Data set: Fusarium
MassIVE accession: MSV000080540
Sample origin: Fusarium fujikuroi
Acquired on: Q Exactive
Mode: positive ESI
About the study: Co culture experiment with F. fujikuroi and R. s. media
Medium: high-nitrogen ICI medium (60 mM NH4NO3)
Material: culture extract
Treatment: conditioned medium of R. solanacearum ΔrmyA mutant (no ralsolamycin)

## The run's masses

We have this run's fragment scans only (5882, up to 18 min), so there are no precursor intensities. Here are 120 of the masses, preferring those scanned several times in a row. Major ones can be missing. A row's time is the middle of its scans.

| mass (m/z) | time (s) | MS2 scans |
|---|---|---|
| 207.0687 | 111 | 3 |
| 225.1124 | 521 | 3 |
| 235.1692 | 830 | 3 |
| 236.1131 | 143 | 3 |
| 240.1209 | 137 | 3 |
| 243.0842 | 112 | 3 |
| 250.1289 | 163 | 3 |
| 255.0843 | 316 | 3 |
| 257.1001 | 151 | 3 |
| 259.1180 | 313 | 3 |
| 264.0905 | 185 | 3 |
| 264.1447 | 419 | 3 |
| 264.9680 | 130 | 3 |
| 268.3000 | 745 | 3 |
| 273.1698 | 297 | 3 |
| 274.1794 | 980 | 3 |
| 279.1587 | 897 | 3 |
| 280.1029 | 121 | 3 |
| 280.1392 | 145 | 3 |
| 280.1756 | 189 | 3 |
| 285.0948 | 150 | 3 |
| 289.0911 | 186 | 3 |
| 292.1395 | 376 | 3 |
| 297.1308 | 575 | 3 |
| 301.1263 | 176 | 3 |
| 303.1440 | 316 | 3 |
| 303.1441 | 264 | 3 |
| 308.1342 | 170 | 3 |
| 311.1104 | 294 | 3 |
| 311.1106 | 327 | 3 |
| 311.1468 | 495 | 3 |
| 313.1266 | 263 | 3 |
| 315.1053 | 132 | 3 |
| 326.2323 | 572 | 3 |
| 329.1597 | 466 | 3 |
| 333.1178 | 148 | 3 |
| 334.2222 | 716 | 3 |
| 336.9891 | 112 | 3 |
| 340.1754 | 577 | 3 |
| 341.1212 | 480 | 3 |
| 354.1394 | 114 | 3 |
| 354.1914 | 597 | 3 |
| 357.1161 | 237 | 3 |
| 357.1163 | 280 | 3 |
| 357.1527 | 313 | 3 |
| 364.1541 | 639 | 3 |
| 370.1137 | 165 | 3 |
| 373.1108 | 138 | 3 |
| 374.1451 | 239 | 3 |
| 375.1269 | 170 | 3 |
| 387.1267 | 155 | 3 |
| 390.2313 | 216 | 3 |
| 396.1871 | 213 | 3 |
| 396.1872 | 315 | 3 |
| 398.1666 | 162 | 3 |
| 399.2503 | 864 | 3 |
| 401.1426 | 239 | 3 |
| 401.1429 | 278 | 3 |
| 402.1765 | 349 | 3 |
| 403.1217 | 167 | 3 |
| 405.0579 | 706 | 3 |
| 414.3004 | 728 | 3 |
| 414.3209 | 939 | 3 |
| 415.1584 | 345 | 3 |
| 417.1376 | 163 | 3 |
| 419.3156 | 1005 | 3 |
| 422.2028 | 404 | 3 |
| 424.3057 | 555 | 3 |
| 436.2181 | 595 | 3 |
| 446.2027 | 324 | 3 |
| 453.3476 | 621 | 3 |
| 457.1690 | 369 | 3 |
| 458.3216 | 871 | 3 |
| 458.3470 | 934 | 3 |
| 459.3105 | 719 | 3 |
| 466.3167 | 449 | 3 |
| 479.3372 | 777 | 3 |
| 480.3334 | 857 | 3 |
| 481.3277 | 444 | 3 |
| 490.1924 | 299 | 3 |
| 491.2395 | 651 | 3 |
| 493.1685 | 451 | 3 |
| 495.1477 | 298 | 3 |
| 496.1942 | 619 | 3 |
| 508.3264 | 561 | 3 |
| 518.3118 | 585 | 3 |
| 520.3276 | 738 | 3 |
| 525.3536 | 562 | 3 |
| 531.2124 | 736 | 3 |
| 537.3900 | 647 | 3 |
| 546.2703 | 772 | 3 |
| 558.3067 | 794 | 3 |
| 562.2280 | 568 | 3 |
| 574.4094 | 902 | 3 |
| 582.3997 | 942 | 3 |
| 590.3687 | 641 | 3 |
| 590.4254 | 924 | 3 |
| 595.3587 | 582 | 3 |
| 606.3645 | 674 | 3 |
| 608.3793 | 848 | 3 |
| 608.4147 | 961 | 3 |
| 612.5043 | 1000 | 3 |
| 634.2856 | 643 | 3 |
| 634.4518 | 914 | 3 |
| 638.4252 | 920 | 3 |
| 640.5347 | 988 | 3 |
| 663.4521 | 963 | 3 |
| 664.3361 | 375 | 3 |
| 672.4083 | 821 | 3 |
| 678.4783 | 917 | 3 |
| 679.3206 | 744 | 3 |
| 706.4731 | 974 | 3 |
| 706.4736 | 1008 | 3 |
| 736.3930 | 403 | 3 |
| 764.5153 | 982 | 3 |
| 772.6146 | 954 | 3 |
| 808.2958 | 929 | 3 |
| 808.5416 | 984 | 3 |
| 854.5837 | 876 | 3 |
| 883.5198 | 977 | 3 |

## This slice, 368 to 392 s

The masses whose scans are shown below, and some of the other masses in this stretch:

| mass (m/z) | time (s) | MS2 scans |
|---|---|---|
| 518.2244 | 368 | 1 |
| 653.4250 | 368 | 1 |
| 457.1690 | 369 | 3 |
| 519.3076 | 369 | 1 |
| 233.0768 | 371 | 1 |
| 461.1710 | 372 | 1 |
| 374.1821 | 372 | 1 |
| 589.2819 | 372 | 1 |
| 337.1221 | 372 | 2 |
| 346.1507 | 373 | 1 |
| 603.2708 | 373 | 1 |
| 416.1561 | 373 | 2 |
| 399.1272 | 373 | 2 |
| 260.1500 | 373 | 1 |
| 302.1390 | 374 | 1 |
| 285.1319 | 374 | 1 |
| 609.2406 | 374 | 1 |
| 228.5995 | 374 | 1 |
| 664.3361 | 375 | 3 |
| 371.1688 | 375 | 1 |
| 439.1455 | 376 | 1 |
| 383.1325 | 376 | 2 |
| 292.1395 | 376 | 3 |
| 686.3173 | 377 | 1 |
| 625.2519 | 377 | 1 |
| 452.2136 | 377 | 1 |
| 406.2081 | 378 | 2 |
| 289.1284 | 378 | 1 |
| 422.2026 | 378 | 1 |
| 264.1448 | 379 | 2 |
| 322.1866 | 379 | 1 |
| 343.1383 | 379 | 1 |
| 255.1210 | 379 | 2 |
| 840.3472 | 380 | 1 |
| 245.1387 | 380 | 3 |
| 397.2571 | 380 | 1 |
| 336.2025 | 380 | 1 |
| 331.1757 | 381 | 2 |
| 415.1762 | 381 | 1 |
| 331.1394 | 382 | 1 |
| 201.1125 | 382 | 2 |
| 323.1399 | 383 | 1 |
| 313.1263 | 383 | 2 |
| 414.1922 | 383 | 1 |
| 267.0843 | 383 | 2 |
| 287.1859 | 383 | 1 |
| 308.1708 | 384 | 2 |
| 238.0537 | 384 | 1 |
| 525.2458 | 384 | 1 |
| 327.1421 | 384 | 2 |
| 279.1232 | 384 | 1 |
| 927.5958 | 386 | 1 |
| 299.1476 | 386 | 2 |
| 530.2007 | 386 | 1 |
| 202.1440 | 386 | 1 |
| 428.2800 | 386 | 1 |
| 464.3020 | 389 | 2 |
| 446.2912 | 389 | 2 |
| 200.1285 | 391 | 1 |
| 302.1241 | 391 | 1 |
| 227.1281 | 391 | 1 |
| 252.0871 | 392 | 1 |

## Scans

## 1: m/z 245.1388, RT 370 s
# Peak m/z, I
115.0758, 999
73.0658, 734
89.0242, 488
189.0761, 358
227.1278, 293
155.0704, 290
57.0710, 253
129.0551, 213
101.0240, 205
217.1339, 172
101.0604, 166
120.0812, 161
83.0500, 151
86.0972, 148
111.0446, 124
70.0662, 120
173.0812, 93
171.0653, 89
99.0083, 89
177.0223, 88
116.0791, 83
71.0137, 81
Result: Formula only (level 4): ion C12H21O5+; adduct uncertain.
Fragment ions: 227.1278: C12H19O4+; 189.0761: C8H13O5+; 173.0812: C8H13O4+; 171.0653: C8H11O4+; 155.0704: C8H11O3+; 129.0551: C6H9O3+; 115.0758: C6H11O2+; 111.0446: C6H7O2+; 101.0604: C5H9O2+; 101.0240: C4H5O3+; 99.0083: C4H3O3+; 89.0242: C3H5O3+; 83.0500: C5H7O+; 73.0658: C4H9O+; 71.0137: C3H3O2+; 57.0710: C4H9+

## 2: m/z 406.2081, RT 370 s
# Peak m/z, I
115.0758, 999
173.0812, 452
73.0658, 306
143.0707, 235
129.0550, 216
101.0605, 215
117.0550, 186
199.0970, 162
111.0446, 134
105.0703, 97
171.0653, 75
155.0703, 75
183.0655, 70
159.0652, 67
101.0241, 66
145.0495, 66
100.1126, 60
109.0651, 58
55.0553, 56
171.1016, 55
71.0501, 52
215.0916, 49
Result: Ranked ion formulas (unconfirmed): C18H32NO9+ 0.52; C19H36NO4S2+ 0.12. If C18H32NO9+: peaks explained: 215.0916 C10H15O5+, 199.0970 C10H15O4+, 183.0655 C9H11O4+, 173.0812 C8H13O4+, 171.1016 C9H15O3+, 171.0653 C8H11O4+, 159.0652 C7H11O4+, 155.0703 C8H11O3+, 145.0495 C6H9O4+, 129.0550 C6H9O3+, 117.0550 C5H9O3+, 115.0758 C6H11O2+, 111.0446 C6H7O2+, 109.0651 C7H9O+, 105.0703 C8H9+, 101.0605 C5H9O2+, 101.0241 C4H5O3+, 73.0658 C4H9O+, 71.0501 C4H7O+, 55.0553 C4H7+. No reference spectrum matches.

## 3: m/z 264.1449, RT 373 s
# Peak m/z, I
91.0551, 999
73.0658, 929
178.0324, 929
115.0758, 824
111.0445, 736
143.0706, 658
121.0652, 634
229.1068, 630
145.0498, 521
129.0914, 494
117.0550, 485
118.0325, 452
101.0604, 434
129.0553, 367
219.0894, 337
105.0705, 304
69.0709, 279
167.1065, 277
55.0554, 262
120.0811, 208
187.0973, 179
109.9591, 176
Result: Best ion formula, uncertain: C11H22NO6+. A better scan would help confirm this.
Fragment ions: 229.1068: C11H17O5+; 187.0973: C9H15O4+; 167.1065: C10H15O2+; 145.0498: C6H9O4+; 129.0914: C7H13O2+; 129.0553: C6H9O3+; 121.0652: C8H9O+; 117.0550: C5H9O3+; 115.0758: C6H11O2+; 111.0445: C6H7O2+; 105.0705: C8H9+; 101.0604: C5H9O2+; 91.0551: C7H7+; 73.0658: C4H9O+; 69.0709: C5H9+; 55.0554: C4H7+

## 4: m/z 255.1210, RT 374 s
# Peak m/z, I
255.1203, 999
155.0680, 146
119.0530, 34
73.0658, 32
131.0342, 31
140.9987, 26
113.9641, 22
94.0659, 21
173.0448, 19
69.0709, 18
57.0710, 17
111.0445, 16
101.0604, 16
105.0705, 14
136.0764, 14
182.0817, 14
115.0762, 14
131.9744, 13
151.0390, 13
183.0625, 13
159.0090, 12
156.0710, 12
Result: Small ions: 115.0762 C6H11O2+, 105.0705 C8H9+, 94.0659 C6H8N+, 73.0658 C4H9O+, 69.0709 C5H9+, 57.0710 C4H9+. No formula scored well. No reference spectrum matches.

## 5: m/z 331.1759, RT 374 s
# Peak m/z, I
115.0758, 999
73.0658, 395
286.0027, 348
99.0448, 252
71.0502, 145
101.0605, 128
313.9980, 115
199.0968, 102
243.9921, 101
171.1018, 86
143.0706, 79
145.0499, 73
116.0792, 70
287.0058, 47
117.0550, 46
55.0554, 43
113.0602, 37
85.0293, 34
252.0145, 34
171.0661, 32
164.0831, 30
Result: Small ions: 101.0605 C5H9O2+, 99.0448 C5H7O2+, 73.0658 C4H9O+, 71.0502 C4H7O+. No formula scored well. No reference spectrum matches.

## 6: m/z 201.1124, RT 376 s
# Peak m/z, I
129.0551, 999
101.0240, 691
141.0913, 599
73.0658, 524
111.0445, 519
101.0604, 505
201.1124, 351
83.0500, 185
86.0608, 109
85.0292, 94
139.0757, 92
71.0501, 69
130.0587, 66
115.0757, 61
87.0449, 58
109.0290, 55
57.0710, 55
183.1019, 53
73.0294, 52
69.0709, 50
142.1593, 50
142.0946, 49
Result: Ion formula C10H17O4+; adduct and structure open.
Fragment ions: 201.1124: C10H17O4+ (precursor); 183.1019: C10H15O3+; 141.0913: C8H13O2+; 139.0757: C8H11O2+; 129.0551: C6H9O3+; 115.0757: C6H11O2+; 111.0445: C6H7O2+; 109.0290: C6H5O2+; 101.0604: C5H9O2+; 101.0240: C4H5O3+; 87.0449: C4H7O2+; 85.0292: C4H5O2+; 83.0500: C5H7O+; 73.0658: C4H9O+; 73.0294: C3H5O2+; 71.0501: C4H7O+; 69.0709: C5H9+; 57.0710: C4H9+

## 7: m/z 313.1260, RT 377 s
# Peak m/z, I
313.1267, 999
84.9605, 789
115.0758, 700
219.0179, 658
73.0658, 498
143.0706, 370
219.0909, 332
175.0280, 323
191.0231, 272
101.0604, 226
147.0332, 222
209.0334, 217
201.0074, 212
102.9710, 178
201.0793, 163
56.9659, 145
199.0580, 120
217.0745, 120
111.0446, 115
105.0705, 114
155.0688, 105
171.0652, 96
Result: Small ions: 105.0705 C8H9+, 101.0604 C5H9O2+, 73.0658 C4H9O+. No formula scored well. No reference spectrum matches.

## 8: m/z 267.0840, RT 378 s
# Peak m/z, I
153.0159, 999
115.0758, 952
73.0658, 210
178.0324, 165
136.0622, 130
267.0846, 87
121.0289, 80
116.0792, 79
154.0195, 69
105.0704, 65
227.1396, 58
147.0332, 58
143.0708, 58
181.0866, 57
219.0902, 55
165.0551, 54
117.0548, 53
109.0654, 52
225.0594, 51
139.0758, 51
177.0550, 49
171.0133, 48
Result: Small ions: 117.0548 C5H9O3+, 105.0704 C8H9+, 73.0658 C4H9O+. No formula scored well. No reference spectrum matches.

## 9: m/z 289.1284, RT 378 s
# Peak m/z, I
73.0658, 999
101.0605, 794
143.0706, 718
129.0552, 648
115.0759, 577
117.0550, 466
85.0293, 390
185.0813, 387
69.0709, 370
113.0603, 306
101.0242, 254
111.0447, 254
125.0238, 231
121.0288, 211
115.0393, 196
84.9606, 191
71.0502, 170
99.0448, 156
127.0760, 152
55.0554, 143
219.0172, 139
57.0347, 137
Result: Losses from the precursor: C6H10O5 to 127.0760. Ranked ion formulas (unconfirmed): C13H21O7+ 0.79. Top candidate: [M+H]+ of C13H20O7. If C13H21O7+: peaks explained: 185.0813 C9H13O4+, 129.0552 C6H9O3+, 127.0760 C7H11O2+, 125.0238 C6H5O3+, 121.0288 C7H5O2+, 117.0550 C5H9O3+, 115.0759 C6H11O2+, 115.0393 C5H7O3+, 113.0603 C6H9O2+, 111.0447 C6H7O2+, 101.0605 C5H9O2+, 101.0242 C4H5O3+, 99.0448 C5H7O2+, 85.0293 C4H5O2+, 73.0658 C4H9O+, 71.0502 C4H7O+, 69.0709 C5H9+, 57.0347 C3H5O+, 55.0554 C4H7+. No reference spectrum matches.

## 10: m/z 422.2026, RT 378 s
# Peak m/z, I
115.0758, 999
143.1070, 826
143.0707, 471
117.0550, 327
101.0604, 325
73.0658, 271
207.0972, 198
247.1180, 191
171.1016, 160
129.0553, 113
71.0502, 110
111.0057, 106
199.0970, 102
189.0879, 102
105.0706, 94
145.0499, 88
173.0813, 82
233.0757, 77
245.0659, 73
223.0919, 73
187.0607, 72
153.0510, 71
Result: Small ions: 117.0550 C5H9O3+, 105.0706 C8H9+, 101.0604 C5H9O2+, 73.0658 C4H9O+, 71.0502 C4H7O+. No formula scored well. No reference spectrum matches.

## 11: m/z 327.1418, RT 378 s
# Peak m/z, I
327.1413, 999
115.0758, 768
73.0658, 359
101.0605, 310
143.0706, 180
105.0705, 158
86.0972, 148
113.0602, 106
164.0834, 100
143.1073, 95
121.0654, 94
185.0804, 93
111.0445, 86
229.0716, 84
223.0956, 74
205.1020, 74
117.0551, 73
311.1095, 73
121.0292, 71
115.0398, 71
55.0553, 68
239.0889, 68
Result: Small ions: 117.0551 C5H9O3+, 115.0398 C5H7O3+, 105.0705 C8H9+, 101.0605 C5H9O2+, 86.0972 C5H12N+, 73.0658 C4H9O+, 55.0553 C4H7+. Commonly read as 86.0972 (leucine or isoleucine immonium), though other structures fit. No formula scored well. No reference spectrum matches.

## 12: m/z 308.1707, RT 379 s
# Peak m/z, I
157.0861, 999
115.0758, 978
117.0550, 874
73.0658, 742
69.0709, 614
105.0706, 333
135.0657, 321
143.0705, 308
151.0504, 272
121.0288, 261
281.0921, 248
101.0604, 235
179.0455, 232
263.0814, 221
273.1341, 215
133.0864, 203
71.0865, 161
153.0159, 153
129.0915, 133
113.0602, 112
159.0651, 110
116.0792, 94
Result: Losses from the precursor: H2O + NH3 to 273.1341. Small ions: 117.0550 C5H9O3+, 105.0706 C8H9+, 73.0658 C4H9O+, 71.0865 C5H11+, 69.0709 C5H9+. Ranked ion formulas (unconfirmed): C13H26NO7+ 0.45. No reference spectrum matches.

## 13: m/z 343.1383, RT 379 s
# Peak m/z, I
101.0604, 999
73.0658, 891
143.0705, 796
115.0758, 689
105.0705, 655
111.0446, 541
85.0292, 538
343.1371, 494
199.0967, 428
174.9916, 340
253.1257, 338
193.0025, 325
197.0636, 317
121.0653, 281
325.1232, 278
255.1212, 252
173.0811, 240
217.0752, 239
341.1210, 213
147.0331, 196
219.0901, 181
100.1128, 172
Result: Best ion formula, uncertain: C16H23O8+. A better scan would help confirm this.
Fragment ions: 343.1371: C16H23O8+ (precursor); 199.0967: C10H15O4+; 173.0811: C8H13O4+; 121.0653: C8H9O+; 115.0758: C6H11O2+; 111.0446: C6H7O2+; 105.0705: C8H9+; 101.0604: C5H9O2+; 85.0292: C4H5O2+; 73.0658: C4H9O+

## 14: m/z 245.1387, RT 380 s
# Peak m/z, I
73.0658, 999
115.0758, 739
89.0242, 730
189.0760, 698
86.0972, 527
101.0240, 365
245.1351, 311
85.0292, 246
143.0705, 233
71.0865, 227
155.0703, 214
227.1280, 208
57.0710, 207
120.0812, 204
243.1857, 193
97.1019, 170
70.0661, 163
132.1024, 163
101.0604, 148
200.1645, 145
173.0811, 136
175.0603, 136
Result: Losses from the precursor: H2O to 227.1280, C4H8 to 189.0760. Small ions: 120.0812 C8H10N+, 101.0240 C4H5O3+, 97.1019 C7H13+, 89.0242 C3H5O3+, 86.0972 C5H12N+, 85.0292 C4H5O2+, 73.0658 C4H9O+, 71.0865 C5H11+, 70.0661 C4H8N+, 57.0710 C4H9+. Commonly read as 120.0812 (phenylalanine immonium), 86.0972 (leucine or isoleucine immonium), 70.0661 (proline immonium), though other structures fit. No formula scored well. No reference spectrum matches.

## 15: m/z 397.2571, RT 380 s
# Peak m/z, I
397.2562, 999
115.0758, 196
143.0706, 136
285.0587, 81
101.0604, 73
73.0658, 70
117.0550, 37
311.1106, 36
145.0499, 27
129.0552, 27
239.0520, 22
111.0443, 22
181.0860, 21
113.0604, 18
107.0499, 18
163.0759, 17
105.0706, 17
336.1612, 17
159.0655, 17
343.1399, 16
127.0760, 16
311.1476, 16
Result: Small ions: 117.0550 C5H9O3+, 107.0499 C7H7O+, 105.0706 C8H9+, 101.0604 C5H9O2+, 73.0658 C4H9O+. No formula scored well. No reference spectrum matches.

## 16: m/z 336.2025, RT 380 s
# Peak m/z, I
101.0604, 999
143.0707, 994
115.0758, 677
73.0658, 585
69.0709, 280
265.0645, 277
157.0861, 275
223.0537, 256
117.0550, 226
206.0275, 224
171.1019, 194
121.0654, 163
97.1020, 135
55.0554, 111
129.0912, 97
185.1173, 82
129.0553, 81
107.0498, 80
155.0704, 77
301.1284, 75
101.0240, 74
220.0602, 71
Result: Ranked ion formulas (unconfirmed): C15H30NO7+ 0.65. Top candidate: [M+NH4]+ of C15H26O7. If C15H30NO7+: assigned ions: 185.1173 C10H17O3+, 171.1019 C9H15O3+, 157.0861 C8H13O3+, 155.0704 C8H11O3+, 129.0912 C7H13O2+, 129.0553 C6H9O3+, 121.0654 C8H9O+, 117.0550 C5H9O3+, 115.0758 C6H11O2+, 107.0498 C7H7O+, 101.0604 C5H9O2+, 101.0240 C4H5O3+, 97.1020 C7H13+, 73.0658 C4H9O+, 69.0709 C5H9+, 55.0554 C4H7+. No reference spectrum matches.

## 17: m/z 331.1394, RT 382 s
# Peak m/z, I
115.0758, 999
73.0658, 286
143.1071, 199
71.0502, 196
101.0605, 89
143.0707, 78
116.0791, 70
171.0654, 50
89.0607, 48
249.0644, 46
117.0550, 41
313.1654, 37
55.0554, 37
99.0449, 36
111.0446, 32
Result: Best ion formula, uncertain: C15H23O8+.
Fragment ions: 171.0654: C8H11O4+; 143.1071: C8H15O2+; 117.0550: C5H9O3+; 115.0758: C6H11O2+; 101.0605: C5H9O2+; 89.0607: C4H9O2+; 73.0658: C4H9O+; 71.0502: C4H7O+

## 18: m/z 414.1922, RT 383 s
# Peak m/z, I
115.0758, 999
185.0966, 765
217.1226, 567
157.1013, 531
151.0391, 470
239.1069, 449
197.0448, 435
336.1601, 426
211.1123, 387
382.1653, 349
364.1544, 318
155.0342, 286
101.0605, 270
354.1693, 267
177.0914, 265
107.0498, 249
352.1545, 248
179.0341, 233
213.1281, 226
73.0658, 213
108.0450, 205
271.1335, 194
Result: Ion C23H28NO6+, likely [M+H]+ of C23H27NO6; structure open.
Fragment ions: 382.1653: C22H24NO5+; 364.1544: C22H22NO4+; 354.1693: C21H24NO4+; 352.1545: C21H22NO4+; 336.1601: C21H22NO3+; 271.1335: C17H19O3+; 239.1069: C16H15O2+; 217.1226: C14H17O2+; 213.1281: C15H17O+; 211.1123: C15H15O+; 197.0448: C9H9O5+; 185.0966: C13H13O+; 179.0341: C9H7O4+; 177.0914: C11H13O2+; 157.1013: C12H13+; 155.0342: C7H7O4+; 151.0391: C8H7O3+; 115.0758: C6H11O2+; 108.0450: C6H6NO+; 107.0498: C7H7O+; 101.0605: C5H9O2+; 73.0658: C4H9O+

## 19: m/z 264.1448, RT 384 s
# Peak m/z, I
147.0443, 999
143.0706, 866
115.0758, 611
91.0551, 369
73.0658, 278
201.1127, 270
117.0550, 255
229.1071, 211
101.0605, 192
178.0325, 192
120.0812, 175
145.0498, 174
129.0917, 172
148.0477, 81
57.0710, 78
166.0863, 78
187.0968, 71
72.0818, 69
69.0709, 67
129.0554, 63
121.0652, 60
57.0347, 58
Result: Ion C11H22NO6+, likely [M+NH4]+ of C11H18O6; structure open.
Fragment ions: 229.1071: C11H17O5+; 201.1127: C10H17O4+; 187.0968: C9H15O4+; 166.0863: C9H12NO2+; 147.0443: C9H7O2+; 145.0498: C6H9O4+; 129.0917: C7H13O2+; 129.0554: C6H9O3+; 121.0652: C8H9O+; 117.0550: C5H9O3+; 115.0758: C6H11O2+; 101.0605: C5H9O2+; 91.0551: C7H7+; 73.0658: C4H9O+; 69.0709: C5H9+; 57.0710: C4H9+; 57.0347: C3H5O+

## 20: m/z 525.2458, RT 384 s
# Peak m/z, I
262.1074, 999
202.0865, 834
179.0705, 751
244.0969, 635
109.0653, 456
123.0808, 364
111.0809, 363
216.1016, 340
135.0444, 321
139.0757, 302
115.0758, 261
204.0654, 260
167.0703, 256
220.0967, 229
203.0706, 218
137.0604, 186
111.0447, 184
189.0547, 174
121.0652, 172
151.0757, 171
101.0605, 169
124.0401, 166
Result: Small ions: 124.0401 C6H6NO2+, 101.0605 C5H9O2+. No formula scored well. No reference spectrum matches.

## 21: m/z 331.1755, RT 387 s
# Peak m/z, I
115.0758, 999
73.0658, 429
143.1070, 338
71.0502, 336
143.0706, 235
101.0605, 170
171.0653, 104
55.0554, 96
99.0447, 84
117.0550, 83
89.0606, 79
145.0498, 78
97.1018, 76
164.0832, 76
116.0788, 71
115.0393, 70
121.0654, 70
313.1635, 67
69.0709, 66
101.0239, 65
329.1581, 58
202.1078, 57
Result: Formula only (level 4): C16H26O7, [M+H]+.
Fragment ions: 171.0653: C8H11O4+; 145.0498: C6H9O4+; 143.1070: C8H15O2+; 121.0654: C8H9O+; 117.0550: C5H9O3+; 115.0758: C6H11O2+; 115.0393: C5H7O3+; 101.0605: C5H9O2+; 101.0239: C4H5O3+; 99.0447: C5H7O2+; 97.1018: C7H13+; 89.0606: C4H9O2+; 73.0658: C4H9O+; 71.0502: C4H7O+; 69.0709: C5H9+; 55.0554: C4H7+

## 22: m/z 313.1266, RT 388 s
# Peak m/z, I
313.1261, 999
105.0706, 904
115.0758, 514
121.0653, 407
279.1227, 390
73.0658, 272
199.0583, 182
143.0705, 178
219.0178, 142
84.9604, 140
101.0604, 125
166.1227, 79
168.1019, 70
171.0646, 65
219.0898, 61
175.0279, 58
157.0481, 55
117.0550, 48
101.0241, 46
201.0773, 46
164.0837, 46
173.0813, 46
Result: Small ions: 117.0550 C5H9O3+, 105.0706 C8H9+, 101.0604 C5H9O2+, 101.0241 C4H5O3+, 73.0658 C4H9O+. No formula scored well. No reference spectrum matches.

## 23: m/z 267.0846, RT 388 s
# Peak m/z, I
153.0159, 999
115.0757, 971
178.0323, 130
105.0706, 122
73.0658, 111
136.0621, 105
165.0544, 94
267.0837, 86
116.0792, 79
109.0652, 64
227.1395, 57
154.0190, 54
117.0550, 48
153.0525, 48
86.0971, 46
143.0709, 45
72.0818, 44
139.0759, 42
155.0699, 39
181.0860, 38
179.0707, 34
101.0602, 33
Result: Small ions: 105.0706 C8H9+, 73.0658 C4H9O+. No formula scored well. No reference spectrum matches.

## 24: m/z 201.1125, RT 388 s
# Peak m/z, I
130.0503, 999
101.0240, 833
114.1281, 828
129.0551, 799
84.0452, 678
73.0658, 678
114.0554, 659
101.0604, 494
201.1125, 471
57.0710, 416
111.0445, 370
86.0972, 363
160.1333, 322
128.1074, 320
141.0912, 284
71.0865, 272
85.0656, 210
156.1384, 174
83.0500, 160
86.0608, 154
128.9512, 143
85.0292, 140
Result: Losses from the precursor: C2H4O2 to 141.0912. Small ions: 130.0503 C5H8NO3+, 101.0604 C5H9O2+, 101.0240 C4H5O3+, 85.0656 C5H9O+, 85.0292 C4H5O2+, 83.0500 C5H7O+, 73.0658 C4H9O+, 71.0865 C5H11+, 57.0710 C4H9+. No formula scored well. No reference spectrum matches.

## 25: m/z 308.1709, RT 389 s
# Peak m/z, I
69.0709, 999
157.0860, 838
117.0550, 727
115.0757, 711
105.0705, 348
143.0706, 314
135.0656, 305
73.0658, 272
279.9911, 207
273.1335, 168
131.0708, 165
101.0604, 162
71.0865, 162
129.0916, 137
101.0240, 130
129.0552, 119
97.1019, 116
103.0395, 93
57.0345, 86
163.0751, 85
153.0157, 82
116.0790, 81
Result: Losses from the precursor: H2O + NH3 to 273.1335. Ranked ion formulas (unconfirmed): C13H26NO7+ 0.76. Top candidate: [M+NH4]+ of C13H22O7. If C13H26NO7+: assigned ions: 273.1335 C13H21O6+, 163.0751 C10H11O2+, 157.0860 C8H13O3+, 135.0656 C5H11O4+, 131.0708 C6H11O3+, 129.0916 C7H13O2+, 129.0552 C6H9O3+, 117.0550 C5H9O3+, 115.0757 C6H11O2+, 105.0705 C8H9+, 103.0395 C4H7O3+, 101.0604 C5H9O2+, 101.0240 C4H5O3+, 97.1019 C7H13+, 73.0658 C4H9O+, 71.0865 C5H11+, 69.0709 C5H9+, 57.0345 C3H5O+. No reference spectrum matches.

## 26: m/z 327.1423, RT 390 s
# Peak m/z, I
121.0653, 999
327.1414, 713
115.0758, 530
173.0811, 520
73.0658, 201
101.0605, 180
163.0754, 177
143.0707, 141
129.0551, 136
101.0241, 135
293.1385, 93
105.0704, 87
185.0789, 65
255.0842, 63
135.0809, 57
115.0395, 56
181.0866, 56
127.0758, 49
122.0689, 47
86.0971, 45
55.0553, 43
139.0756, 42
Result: Small ions: 115.0395 C5H7O3+, 105.0704 C8H9+, 101.0605 C5H9O2+, 101.0241 C4H5O3+, 73.0658 C4H9O+. Ranked ion formulas (unconfirmed): C16H23O7+ 0.25. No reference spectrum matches.

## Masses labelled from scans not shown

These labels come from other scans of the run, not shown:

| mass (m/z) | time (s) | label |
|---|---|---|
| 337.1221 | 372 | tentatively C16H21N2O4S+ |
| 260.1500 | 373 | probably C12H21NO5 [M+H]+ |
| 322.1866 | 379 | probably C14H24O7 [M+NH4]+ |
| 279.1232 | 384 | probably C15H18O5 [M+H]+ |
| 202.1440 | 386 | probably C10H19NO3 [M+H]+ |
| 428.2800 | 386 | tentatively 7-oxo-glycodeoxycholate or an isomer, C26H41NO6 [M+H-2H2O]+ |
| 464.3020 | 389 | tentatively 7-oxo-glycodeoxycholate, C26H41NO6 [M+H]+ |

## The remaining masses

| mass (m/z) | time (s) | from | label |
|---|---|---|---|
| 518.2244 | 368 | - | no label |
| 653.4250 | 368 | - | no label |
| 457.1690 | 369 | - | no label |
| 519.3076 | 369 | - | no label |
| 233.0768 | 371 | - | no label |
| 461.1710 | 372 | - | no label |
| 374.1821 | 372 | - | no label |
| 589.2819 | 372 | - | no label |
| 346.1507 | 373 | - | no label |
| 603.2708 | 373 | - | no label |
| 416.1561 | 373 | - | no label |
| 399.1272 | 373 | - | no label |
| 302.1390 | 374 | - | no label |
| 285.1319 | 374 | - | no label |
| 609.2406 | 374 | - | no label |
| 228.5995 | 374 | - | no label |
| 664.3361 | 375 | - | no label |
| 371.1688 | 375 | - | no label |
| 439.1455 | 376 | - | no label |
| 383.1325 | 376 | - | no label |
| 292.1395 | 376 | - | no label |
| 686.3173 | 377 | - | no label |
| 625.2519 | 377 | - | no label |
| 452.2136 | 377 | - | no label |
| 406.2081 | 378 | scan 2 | no label |
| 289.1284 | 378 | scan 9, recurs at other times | no label (perhaps background, or a peak's tail) |
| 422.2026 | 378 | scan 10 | no label |
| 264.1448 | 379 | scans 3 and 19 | probably C11H18O6 [M+NH4]+ |
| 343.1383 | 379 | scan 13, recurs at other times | tentatively C16H23O8+ (perhaps background, or a peak's tail) |
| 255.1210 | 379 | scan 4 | no label |
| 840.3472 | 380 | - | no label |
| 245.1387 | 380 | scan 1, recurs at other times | C12H21O5+ (perhaps background, or a peak's tail) |
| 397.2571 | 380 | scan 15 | no label |
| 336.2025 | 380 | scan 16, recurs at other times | no label (perhaps background, or a peak's tail) |
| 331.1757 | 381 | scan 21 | probably C16H26O7 [M+H]+ |
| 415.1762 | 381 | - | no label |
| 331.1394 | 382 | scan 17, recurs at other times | tentatively C15H23O8+ (perhaps background, or a peak's tail) |
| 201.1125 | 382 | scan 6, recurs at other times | C10H17O4+ (perhaps background, or a peak's tail) |
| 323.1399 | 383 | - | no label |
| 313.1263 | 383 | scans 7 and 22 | no label |
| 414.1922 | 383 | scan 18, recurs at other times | probably C23H27NO6 [M+H]+ (perhaps background, or a peak's tail) |
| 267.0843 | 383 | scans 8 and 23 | no label |
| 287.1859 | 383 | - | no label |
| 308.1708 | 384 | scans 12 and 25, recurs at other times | no label (perhaps background, or a peak's tail) |
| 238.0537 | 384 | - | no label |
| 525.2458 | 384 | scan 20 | no label |
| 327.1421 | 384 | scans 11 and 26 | no label |
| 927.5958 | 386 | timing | probably [2M+H]+ of the molecule that gives 464.3020 (tentatively 7-oxo-glycodeoxycholate) |
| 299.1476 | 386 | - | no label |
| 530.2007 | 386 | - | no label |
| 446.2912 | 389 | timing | probably [M+H-H2O]+ of the molecule that gives 464.3020 (tentatively 7-oxo-glycodeoxycholate) |
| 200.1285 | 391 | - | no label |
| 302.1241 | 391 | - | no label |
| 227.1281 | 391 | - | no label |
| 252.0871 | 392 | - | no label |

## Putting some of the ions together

- At 389 s, 3 masses probably come from one molecule, tentatively 7-oxo-glycodeoxycholate (C26H41NO6): 464.3020 [M+H]+, 446.2912 [M+H-H2O]+ and 927.5958 [2M+H]+.